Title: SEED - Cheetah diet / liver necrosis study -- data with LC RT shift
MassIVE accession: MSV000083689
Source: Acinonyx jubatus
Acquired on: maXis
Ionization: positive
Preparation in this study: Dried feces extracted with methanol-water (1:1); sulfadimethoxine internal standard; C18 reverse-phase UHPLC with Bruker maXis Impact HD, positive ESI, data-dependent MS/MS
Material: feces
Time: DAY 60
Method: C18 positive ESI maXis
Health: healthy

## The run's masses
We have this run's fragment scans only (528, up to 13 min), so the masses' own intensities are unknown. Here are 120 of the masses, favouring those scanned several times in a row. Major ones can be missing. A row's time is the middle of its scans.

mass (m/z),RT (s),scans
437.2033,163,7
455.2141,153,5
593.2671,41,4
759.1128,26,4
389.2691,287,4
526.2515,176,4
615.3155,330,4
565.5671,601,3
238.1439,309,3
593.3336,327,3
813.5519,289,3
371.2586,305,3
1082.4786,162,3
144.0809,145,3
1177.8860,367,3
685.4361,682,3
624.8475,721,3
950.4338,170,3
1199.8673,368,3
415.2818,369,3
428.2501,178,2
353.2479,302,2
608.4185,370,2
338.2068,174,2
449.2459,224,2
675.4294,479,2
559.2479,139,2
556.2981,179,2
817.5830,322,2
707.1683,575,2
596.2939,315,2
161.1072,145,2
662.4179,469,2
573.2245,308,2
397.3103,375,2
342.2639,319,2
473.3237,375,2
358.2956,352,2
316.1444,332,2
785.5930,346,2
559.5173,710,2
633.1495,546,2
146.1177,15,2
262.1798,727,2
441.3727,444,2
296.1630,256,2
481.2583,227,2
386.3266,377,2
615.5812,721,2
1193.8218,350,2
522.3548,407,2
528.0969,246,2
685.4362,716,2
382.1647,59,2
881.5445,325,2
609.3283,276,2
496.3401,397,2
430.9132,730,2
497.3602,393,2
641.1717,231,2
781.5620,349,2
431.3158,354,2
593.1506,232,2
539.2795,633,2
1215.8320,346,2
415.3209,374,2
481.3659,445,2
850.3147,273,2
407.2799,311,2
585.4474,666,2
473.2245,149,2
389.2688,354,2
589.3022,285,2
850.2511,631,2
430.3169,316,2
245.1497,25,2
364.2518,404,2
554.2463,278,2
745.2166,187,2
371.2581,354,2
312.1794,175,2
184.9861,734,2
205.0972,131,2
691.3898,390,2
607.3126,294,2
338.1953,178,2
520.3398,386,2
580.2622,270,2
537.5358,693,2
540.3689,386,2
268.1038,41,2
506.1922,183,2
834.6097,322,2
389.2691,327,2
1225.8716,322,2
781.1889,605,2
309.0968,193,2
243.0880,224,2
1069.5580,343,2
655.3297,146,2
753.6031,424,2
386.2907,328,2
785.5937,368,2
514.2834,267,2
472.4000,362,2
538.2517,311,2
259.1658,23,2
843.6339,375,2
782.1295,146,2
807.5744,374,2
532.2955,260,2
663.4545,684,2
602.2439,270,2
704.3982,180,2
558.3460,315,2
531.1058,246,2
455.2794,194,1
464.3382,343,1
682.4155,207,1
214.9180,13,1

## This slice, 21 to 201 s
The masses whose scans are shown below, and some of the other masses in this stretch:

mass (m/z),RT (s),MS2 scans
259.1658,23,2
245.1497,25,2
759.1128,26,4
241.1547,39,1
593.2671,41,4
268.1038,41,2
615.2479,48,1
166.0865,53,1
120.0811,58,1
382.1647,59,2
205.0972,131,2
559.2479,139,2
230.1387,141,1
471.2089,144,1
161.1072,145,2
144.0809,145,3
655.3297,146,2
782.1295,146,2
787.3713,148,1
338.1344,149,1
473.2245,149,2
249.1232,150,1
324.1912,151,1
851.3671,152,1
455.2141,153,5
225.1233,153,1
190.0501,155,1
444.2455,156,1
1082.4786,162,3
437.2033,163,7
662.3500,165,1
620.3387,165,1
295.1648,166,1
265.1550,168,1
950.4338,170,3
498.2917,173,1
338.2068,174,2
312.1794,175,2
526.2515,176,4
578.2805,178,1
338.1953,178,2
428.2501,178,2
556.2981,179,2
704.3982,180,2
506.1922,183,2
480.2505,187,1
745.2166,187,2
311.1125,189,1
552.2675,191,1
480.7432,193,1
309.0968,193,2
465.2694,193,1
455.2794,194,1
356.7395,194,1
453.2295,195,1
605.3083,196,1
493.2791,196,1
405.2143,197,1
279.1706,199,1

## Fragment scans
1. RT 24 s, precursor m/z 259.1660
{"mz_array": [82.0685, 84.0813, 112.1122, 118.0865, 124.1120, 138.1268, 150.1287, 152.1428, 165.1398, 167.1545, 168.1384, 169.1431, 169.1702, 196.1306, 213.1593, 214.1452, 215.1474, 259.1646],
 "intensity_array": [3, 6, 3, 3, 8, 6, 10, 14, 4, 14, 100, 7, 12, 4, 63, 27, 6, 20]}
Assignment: Ion C12H23N2O4+, likely [M+H]+ of C12H22N2O4; structure open. (p = 0.95). Likely class: Carboxylic acids and derivatives.
Peaks:
- 259.1646 C12H23N2O4+ (precursor)
- 213.1593 C11H21N2O2+ (loss of CH2O2)
- 169.1702 C10H21N2+ (loss of C2H2O4)
- 168.1384 C10H18NO+ (loss of C2H5NO3)
- 167.1545 C10H19N2+ (loss of C2H4O4)
- 152.1428 C10H18N+ (loss of C2H5NO4)
- 150.1287 C10H16N+ (loss of C2H7NO4)
- 124.1120 C8H14N+ (loss of C4H9NO4)
- 84.0813 C5H10N+ (loss of C7H13NO4)

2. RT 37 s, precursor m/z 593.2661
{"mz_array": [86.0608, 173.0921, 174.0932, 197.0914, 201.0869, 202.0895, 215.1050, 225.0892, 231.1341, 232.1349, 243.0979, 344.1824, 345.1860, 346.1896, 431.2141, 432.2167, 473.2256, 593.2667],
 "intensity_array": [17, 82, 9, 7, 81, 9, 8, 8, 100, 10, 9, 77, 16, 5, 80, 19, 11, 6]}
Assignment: Ion C24H41N4O13+, likely [M+H]+ of C24H40N4O13; structure open. (p = 0.93). Likely class: Carboxylic acids and derivatives.
Structure candidates for C24H40N4O13 [M+H]+, most likely first:
- CC(C)C(NC(=O)C1CC(O)CN1C(=O)C1CC(O)CN1C(=O)C(N)COC1OC(CO)C(O)C(O)C1O)C(=O)O (in silico) (0.14)
- none of these (0.86)
Peaks:
- 593.2667 C24H41N4O13+ (precursor)
- 473.2256 C20H33N4O9+ (loss of C4H8O4)
- 431.2141 C18H31N4O8+ (loss of C6H10O5)
- 344.1824 C15H26N3O6+
- 243.0979 C10H15N2O5+
- 231.1341 C10H19N2O4+
- 201.0869 C8H13N2O4+
- 197.0914 C9H13N2O3+
- 173.0921 C7H13N2O3+
- 86.0608 C4H8NO+

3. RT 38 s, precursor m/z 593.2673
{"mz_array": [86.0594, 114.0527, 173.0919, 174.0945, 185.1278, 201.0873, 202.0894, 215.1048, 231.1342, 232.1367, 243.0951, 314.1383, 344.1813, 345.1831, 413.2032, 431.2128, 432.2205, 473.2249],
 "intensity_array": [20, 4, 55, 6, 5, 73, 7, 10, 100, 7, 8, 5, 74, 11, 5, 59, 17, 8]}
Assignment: Ion C24H41N4O13+, likely [M+H]+ of C24H40N4O13; structure open. (p = 0.93). Likely class: Carboxylic acids and derivatives.
Structure candidates for C24H40N4O13 [M+H]+, most likely first:
- CC(C)C(NC(=O)C1CC(O)CN1C(=O)C1CC(O)CN1C(=O)C(N)COC1OC(CO)C(O)C(O)C1O)C(=O)O (in silico) (0.14)
- none of these (0.86)
Peaks:
- 413.2032 C18H29N4O7+ (loss of C6H12O6)
- 344.1813 C15H26N3O6+
- 314.1383 C18H20NO4+
- 231.1342 C10H19N2O4+
- 215.1048 C12H13N3O+•
- 201.0873 C8H13N2O4+
- 185.1278 C9H17N2O2+
- 173.0919 C7H13N2O3+
- 86.0594 C4H8NO+

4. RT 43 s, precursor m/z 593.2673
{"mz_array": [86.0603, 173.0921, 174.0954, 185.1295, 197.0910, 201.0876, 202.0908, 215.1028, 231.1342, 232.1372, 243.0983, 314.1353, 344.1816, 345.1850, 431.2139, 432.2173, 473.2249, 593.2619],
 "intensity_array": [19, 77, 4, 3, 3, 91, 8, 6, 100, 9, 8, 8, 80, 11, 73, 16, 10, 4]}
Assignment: Ion C24H41N4O13+, likely [M+H]+ of C24H40N4O13; structure open. (p = 0.93). Likely class: Carboxylic acids and derivatives.
Structure candidates for C24H40N4O13 [M+H]+, most likely first:
- CC(C)C(NC(=O)C1CC(O)CN1C(=O)C1CC(O)CN1C(=O)C(N)COC1OC(CO)C(O)C(O)C1O)C(=O)O (in silico) (0.14)
- none of these (0.86)
Peaks:
- 593.2619 C24H41N4O13+ (precursor)
- 431.2139 C18H31N4O8+ (loss of C6H10O5)
- 344.1816 C15H26N3O6+
- 314.1353 C13H20N3O6+
- 243.0983 C10H15N2O5+
- 231.1342 C10H19N2O4+
- 215.1028 C9H15N2O4+
- 201.0876 C8H13N2O4+
- 173.0921 C7H13N2O3+
- 86.0603 C4H8NO+

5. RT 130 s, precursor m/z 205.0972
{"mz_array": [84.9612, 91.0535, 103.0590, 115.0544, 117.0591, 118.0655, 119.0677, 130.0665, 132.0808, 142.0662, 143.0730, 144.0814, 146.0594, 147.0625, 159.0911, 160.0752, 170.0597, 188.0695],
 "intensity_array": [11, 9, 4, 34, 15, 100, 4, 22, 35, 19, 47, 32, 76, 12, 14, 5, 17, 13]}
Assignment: Level 2: Tryptophan | C11H12N2O2 | [M+H]+ | NC(Cc1c[nH]c2ccccc12)C(=O)O. Belongs to Indoles and derivatives.
Peaks:
- 170.0597 C11H8NO+ (loss of H2O + NH3)
- 159.0911 C10H11N2+ tryptophan immonium
- 146.0594 C9H8NO+ (loss of C2H5NO)
- 144.0814 C10H10N+ (loss of CH3NO2)
- 143.0730 C10H9N+•
- 142.0662 C10H8N+ (loss of CH5NO2)
- 132.0808 C9H10N+ (*Cc1c[nH]c2ccccc12)
- 118.0655 C8H8N+ (*c1c[nH]c2ccccc12)
- 115.0544 C9H7+ (loss of C2H6N2O2)
- 91.0535 C7H7+ (loss of C4H6N2O2)

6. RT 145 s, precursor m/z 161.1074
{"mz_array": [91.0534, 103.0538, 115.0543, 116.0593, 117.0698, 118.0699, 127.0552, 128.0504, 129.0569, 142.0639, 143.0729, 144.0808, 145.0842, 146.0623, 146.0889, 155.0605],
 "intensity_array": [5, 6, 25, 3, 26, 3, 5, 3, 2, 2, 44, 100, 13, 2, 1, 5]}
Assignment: [M+H]+ of C10H12N2, probably Tryptamine, NCCc1c[nH]c2ccccc12. (p = 0.83). Likely class: Indoles and derivatives.
Structure candidates for C10H12N2 [M+H]+, most likely first:
- Tryptamine, NCCc1c[nH]c2ccccc12 (0.83)
- none of these (0.17)
Peaks:
- 144.0808 C10H10N+ (loss of NH3)
- 143.0729 C10H9N+•
- 117.0698 C9H9+ (loss of CH4N2)
- 115.0543 C9H7+ (loss of CH6N2)
- 103.0538 C8H7+ (loss of C2H6N2)
- 91.0534 C7H7+ (loss of C3H6N2)

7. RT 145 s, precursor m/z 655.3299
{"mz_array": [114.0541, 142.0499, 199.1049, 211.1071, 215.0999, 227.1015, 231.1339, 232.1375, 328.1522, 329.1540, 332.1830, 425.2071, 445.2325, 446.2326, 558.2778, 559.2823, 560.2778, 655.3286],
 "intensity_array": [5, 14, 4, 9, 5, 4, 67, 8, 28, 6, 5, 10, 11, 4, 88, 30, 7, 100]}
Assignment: Ion C29H47N6O11+, likely [M+H]+ of C29H46N6O11; structure open. (p = 0.96). Likely class: Carboxylic acids and derivatives.
Structure candidates for C29H46N6O11 [M+H]+, most likely first:
- CC(C)C(NC(=O)C1CC(O)CN1C(=O)C(NC(=O)C1CC(O)CN1C(=O)C1CC(O)CN1C(=O)C1CCCN1)C(C)O)C(=O)O (in silico) (0.16)
- none of these (0.84)
Peaks:
- 655.3286 C29H47N6O11+ (precursor)
- 558.2778 C24H40N5O10+ (loss of C5H7NO)
- 332.1830 C14H26N3O6+
- 231.1339 C10H19N2O4+
- 215.0999 C4H15N4O6+
- 211.1071 C10H15N2O3+
- 199.1049 C4H15N4O5+
- 142.0499 C6H8NO3+

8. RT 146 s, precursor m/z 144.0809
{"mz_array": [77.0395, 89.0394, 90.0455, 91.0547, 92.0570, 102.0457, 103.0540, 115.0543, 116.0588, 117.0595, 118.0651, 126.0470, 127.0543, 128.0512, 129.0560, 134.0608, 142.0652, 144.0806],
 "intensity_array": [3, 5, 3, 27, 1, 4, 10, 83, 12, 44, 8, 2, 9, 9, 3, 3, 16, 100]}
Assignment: Comes out with scan 6, and together they fit one molecule, C10H12N2, as [M+H]+ there and [M+H-NH3]+ here. So this ion is probably C10H10N+.
Peaks:
- 144.0806 C10H10N+ (precursor)
- 127.0543 C10H7+ (loss of NH3)
- 115.0543 C9H7+ (loss of CH3N)
- 103.0540 C8H7+ (loss of C2H3N)
- 91.0547 C7H7+ (loss of C3H3N)
- 89.0394 C7H5+ (loss of C3H5N)

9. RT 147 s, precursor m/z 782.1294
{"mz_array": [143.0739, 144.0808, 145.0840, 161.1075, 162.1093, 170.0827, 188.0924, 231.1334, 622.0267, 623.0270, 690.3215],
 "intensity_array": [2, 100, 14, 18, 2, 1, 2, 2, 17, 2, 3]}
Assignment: Fragments with one fitting formula: 161.1075 C10H13N2+, 144.0808 C10H10N+. No formula scored well. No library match.

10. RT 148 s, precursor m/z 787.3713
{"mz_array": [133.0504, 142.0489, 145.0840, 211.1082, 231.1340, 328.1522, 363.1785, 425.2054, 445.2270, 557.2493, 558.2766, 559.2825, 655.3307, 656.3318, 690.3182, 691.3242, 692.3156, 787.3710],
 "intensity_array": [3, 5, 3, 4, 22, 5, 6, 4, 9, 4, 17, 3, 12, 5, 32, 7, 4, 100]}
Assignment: Neutral losses: C5H8O4 to 655.3307. No formula scored well. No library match.

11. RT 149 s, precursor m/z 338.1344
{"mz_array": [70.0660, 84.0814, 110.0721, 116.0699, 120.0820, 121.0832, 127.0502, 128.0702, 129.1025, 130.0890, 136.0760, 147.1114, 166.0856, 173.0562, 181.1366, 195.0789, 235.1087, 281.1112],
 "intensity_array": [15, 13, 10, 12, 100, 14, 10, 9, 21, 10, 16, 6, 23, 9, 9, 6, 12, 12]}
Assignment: Ion C15H20N3O6+, likely [M+H]+ of C15H19N3O6; structure open. (p = 0.97).
Structure candidates for C15H19N3O6 [M+H]+, most likely first:
- Gly-Asp-Phe, NCC(=O)NC(CC(=O)O)C(=O)NC(Cc1ccccc1)C(=O)O (0.13)
- none of these (0.87)
Peaks:
- 235.1087 C12H15N2O3+ (loss of C3H5NO3)
- 173.0562 C6H9N2O4+ (loss of C9H11NO2)
- 166.0856 C9H12NO2+ (loss of C6H8N2O4)
- 136.0760 C8H10NO+
- 129.1025 C6H13N2O+
- 128.0702 C6H10NO2+
- 127.0502 C5H7N2O2+
- 116.0699 C5H10NO2+
- 110.0721 C5H8N3+
- 84.0814 C5H10N+
- 70.0660 C4H8N+

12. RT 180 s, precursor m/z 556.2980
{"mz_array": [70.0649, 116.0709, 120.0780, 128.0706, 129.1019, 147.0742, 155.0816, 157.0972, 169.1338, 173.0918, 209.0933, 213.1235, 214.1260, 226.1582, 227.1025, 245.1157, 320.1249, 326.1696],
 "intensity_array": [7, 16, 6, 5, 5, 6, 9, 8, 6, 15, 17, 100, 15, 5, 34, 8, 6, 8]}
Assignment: Ion C25H42N5O9+, likely [M+H]+ of C25H41N5O9; structure open. (p = 0.93).
Structure candidates for C25H41N5O9 [M+H]+, most likely first:
- CC(=O)NC(C(=O)NC(C(=O)NC(C(=O)N1CCCC1C(=O)N1CCCC1C(=O)O)C(C)C)C(C)O)C(C)O (in silico) (0.21)
- none of these (0.79)
Peaks:
- 320.1249 C15H18N3O5+
- 227.1025 C10H15N2O4+
- 213.1235 C10H17N2O3+
- 209.0933 C10H13N2O3+
- 173.0918 C7H13N2O3+
- 169.1338 C9H17N2O+
- 157.0972 C7H13N2O2+
- 155.0816 C7H11N2O2+
- 129.1019 C6H13N2O+
- 128.0706 C6H10NO2+
- 116.0709 C5H10NO2+
- 70.0649 C4H8N+

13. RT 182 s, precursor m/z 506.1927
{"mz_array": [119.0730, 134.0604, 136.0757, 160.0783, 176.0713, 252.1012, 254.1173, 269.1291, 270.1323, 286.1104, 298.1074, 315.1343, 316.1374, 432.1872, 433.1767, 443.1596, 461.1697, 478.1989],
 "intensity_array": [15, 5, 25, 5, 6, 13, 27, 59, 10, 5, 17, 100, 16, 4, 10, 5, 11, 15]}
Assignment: Ion C27H28N3O7+, likely [M+H]+ of C27H27N3O7; structure open. (p = 0.99). Likely class: Carboxylic acids and derivatives.
Structure candidates for C27H27N3O7 [M+H]+, most likely first:
- NC1Cc2ccc(O)c(c2)Oc2ccc(cc2)CC(C(=O)O)NC(=O)C(Cc2ccc(O)cc2)NC1=O (in silico) (0.14)
- NC1Cc2ccc(cc2)Oc2cc(ccc2O)CC(C(=O)O)N=C(O)C(Cc2ccc(O)cc2)N=C1O (in silico) (0.03)
- none of these (0.83)
Peaks:
- 478.1989 C26H28N3O6+ (loss of CO)
- 461.1697 C26H25N2O6+ (loss of CH3NO)
- 443.1596 C26H23N2O5+ (loss of CH5NO2)
- 433.1767 C25H25N2O5+ (loss of C2H3NO2)
- 315.1343 C17H19N2O4+ (loss of C10H9NO3)
- 298.1074 C17H16NO4+
- 269.1291 C16H17N2O2+
- 254.1173 C16H16NO2+
- 176.0713 C10H10NO2+
- 136.0757 C8H10NO+
- 134.0604 C8H8NO+
- 119.0730 C8H9N+•

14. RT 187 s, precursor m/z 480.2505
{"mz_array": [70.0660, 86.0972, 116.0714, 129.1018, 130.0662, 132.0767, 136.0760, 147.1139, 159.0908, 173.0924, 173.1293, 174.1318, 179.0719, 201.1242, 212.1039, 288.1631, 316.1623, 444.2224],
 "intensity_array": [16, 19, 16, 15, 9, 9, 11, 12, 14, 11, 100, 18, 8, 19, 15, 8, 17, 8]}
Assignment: Fragments with one fitting formula: 173.0924 C7H13N2O3+, 136.0760 C8H10NO+, 116.0714 C5H10NO2+, 86.0972 C5H12N+. No formula scored well. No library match.

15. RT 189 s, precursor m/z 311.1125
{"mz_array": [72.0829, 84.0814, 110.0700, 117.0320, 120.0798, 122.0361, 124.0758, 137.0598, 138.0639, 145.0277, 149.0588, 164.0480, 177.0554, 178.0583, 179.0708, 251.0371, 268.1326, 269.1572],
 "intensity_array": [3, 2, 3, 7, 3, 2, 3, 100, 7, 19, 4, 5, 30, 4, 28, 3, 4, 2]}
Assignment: Tentative composition C15H19O7+. May be an in-source fragment. (p = 0.85).
Peaks:
- 179.0708 C10H11O3+ (loss of C5H8O4)
- 177.0554 C10H9O3+ (loss of C5H10O4)
- 145.0277 C9H5O2+ (loss of C6H14O5)
- 137.0598 C8H9O2+ (loss of C7H10O5)

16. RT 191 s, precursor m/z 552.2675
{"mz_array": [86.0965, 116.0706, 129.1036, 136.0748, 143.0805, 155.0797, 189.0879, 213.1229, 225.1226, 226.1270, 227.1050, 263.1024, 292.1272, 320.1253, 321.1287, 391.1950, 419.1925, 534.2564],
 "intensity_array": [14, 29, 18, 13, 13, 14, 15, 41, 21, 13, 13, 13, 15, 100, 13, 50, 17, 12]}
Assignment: Neutral losses: H2O to 534.2564. Fragments with one fitting formula: 116.0706 C5H10NO2+, 86.0965 C5H12N+. No formula scored well. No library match.

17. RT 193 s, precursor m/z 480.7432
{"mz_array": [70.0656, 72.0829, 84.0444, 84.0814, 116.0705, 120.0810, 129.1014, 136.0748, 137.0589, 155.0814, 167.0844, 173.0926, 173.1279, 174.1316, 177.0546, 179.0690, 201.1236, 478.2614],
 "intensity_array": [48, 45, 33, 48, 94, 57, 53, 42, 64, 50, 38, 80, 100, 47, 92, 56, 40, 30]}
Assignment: Fragments with one fitting formula: 173.0926 C7H13N2O3+, 155.0814 C7H11N2O2+, 120.0810 C8H10N+, 116.0705 C5H10NO2+, 84.0814 C5H10N+, 84.0444 C4H6NO+, 70.0656 C4H8N+. No formula scored well. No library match.

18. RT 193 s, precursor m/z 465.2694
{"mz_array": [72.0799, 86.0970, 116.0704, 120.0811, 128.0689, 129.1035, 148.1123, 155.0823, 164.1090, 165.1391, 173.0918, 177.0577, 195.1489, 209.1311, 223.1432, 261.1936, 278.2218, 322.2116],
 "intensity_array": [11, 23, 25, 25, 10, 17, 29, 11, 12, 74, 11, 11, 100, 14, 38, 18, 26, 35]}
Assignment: Fragments with one fitting formula: 173.0918 C7H13N2O3+, 165.1391 C10H17N2+, 155.0823 C7H11N2O2+, 148.1123 C10H14N+, 120.0811 C8H10N+, 116.0704 C5H10NO2+, 86.0970 C5H12N+. No formula scored well. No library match.

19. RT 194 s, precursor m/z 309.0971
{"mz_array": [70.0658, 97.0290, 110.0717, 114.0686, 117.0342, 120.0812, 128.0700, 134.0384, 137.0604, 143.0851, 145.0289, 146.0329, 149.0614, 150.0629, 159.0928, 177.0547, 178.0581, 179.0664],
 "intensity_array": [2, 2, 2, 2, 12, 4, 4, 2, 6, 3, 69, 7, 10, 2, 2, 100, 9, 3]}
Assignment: Ion C15H17O7+, likely [M+H]+ of C15H16O7; structure open. (p = 0.88). Likely class: Cinnamic acids and derivatives.
Peaks:
- 177.0547 C10H9O3+ (loss of C5H8O4)
- 145.0289 C9H5O2+ (loss of C6H12O5)
- 137.0604 C8H9O2+ (loss of C7H8O5)
- 117.0342 C8H5O+ (loss of C7H12O6)

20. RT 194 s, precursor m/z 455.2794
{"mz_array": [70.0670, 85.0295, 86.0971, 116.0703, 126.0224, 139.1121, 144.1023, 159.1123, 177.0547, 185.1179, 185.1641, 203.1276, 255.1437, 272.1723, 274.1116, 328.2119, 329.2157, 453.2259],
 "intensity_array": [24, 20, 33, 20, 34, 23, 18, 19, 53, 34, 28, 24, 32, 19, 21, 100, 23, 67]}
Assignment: Fragments with one fitting formula: 144.1023 C7H14NO2+, 139.1121 C9H15O+, 116.0703 C5H10NO2+, 86.0971 C5H12N+. No formula scored well. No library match.

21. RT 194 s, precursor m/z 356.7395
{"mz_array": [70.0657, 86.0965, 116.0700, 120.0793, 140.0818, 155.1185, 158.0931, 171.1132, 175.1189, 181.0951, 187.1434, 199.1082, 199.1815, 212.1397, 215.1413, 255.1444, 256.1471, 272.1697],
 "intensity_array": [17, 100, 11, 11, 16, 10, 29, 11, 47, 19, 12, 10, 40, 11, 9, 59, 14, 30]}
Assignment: Fragments with one fitting formula: 155.1185 C8H15N2O+, 140.0818 C6H10N3O+, 86.0965 C5H12N+, 70.0657 C4H8N+. No formula scored well. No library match.

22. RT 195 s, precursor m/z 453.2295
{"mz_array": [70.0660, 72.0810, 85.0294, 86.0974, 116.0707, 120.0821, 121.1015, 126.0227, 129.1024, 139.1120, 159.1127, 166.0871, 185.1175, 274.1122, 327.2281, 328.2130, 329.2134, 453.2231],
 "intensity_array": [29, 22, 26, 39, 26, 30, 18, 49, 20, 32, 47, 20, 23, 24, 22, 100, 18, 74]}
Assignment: Fragments with one fitting formula: 166.0871 C9H12NO2+, 159.1127 C7H15N2O2+, 139.1120 C9H15O+, 129.1024 C6H13N2O+, 121.1015 C9H13+, 116.0707 C5H10NO2+, 72.0810 C4H10N+. No formula scored well. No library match.

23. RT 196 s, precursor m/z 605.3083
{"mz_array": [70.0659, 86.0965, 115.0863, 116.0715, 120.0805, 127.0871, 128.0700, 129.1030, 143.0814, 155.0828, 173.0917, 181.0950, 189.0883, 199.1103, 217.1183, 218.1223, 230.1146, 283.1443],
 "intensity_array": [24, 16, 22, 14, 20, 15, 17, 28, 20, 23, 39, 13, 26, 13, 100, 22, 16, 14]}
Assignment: Fragments with one fitting formula: 173.0917 C7H13N2O3+, 143.0814 C6H11N2O2+, 129.1030 C6H13N2O+, 127.0871 C6H11N2O+, 120.0805 C8H10N+, 115.0863 C5H11N2O+, 86.0965 C5H12N+, 70.0659 C4H8N+. No formula scored well. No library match.

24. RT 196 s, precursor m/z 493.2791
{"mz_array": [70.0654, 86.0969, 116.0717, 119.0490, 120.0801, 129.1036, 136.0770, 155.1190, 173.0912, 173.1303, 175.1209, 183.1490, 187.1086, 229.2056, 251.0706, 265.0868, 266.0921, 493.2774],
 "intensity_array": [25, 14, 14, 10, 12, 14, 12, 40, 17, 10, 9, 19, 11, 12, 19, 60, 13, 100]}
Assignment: Fragments with one fitting formula: 86.0969 C5H12N+, 70.0654 C4H8N+. No formula scored well. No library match.

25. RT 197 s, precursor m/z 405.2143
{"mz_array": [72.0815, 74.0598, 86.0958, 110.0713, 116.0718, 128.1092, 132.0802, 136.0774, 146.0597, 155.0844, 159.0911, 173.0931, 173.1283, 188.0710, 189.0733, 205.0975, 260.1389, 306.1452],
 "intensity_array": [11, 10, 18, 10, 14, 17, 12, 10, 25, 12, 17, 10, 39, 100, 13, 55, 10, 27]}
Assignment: [M+H]+ of C20H28N4O5; probably CC(C)C(N)C(=O)NC(C(=O)NC(Cc1c[nH]c2ccccc12)C(=O)O)C(C)O or a near isomer. (p = 0.71). Likely class: Polypeptides.
Peaks:
- 306.1452 C15H20N3O4+ (loss of C5H9NO)
- 260.1389 C14H18N3O2+ (loss of C6H11NO3)
- 205.0975 C11H13N2O2+
- 188.0710 C11H10NO2+
- 173.1283 C8H17N2O2+
- 173.0931 C7H13N2O3+
- 159.0911 C10H11N2+
- 146.0597 C9H8NO+
- 132.0802 C9H10N+
- 110.0713 C5H8N3+
- 86.0958 C5H12N+
- 74.0598 C3H8NO+
- 72.0815 C4H10N+

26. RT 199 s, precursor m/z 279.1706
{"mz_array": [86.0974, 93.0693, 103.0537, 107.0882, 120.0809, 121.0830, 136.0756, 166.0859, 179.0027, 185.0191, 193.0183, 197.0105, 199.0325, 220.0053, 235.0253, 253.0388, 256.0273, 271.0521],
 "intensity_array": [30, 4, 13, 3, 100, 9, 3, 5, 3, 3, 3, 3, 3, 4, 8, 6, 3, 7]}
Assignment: [M+H]+ of C15H22N2O3; a weak lead is 2-[[(2S)-2-amino-3-phenylpropanoyl]amino]hexanoic acid, CCCCC(NC(=O)C(N)Cc1ccccc1)C(=O)O or something close to it. (p = 0.52). Likely class: Carboxylic acids and derivatives. This scan alone may not settle the call.
Peaks:
- 166.0859 C9H12NO2+ (loss of C6H11NO)
- 120.0809 C8H10N+ (loss of C7H13NO3)
- 103.0537 C8H7+ (loss of C7H16N2O3)
- 93.0693 C7H9+ (loss of C8H14N2O3)
- 86.0974 C5H12N+ (loss of C10H11NO3)

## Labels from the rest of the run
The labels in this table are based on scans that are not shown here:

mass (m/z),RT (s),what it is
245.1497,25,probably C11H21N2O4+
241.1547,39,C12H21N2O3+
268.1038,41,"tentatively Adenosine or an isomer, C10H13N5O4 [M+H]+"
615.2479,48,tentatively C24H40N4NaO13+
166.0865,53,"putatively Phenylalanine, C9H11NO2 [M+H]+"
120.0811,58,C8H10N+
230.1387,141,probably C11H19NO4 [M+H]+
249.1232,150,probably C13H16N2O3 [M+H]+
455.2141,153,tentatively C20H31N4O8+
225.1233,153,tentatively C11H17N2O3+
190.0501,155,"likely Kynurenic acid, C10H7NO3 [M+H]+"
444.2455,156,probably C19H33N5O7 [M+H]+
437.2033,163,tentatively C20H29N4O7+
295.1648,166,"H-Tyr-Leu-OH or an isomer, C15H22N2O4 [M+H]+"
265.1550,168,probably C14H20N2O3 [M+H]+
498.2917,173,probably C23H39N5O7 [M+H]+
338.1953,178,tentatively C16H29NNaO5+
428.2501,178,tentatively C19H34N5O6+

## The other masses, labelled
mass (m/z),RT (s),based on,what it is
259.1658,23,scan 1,probably C12H22N2O4 [M+H]+
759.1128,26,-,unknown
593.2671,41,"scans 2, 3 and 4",probably C24H40N4O13 [M+H]+
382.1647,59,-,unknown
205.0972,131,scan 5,"putatively Tryptophan, C11H12N2O2 [M+H]+"
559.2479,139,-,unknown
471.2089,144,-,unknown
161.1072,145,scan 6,"likely Tryptamine, C10H12N2 [M+H]+"
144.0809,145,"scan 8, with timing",probably [M+H-NH3]+ of the molecule that gives 161.1072 (likely Tryptamine)
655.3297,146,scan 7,probably C29H46N6O11 [M+H]+
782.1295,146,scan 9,unknown
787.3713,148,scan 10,unknown
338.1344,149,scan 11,probably C15H19N3O6 [M+H]+
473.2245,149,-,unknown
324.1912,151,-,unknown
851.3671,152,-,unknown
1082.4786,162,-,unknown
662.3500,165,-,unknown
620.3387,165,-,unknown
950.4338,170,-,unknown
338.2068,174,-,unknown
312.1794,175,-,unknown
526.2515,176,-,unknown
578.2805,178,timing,probably [M+Na]+ of the molecule that gives 556.2981 (C25H41N5O9)
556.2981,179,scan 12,probably C25H41N5O9 [M+H]+
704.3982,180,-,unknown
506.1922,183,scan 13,probably C27H27N3O7 [M+H]+
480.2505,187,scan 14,unknown
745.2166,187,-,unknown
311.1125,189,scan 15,tentatively C15H19O7+
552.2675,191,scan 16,unknown
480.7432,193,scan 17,unknown
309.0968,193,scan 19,probably C15H16O7 [M+H]+
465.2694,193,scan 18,unknown
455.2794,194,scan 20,unknown
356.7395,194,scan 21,unknown
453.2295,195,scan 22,unknown
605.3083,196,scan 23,unknown
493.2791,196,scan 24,unknown
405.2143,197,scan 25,"likely CC(C)C(N)C(=O)NC(C(=O)NC(Cc1c[nH]c2ccccc12)C(=O)O)C(C)O or an isomer, C20H28N4O5 [M+H]+"
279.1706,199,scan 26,"tentatively 2-[[(2S)-2-amino-3-phenylpropanoyl]amino]hexanoic acid or an isomer, C15H22N2O3 [M+H]+"

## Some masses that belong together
- At 145 s, 2 masses probably come from one molecule, likely Tryptamine (C10H12N2): 161.1072 [M+H]+ and 144.0809 [M+H-NH3]+.
- At 179 s, 2 masses probably come from one molecule, C25H41N5O9: 556.2981 [M+H]+ and 578.2805 [M+Na]+.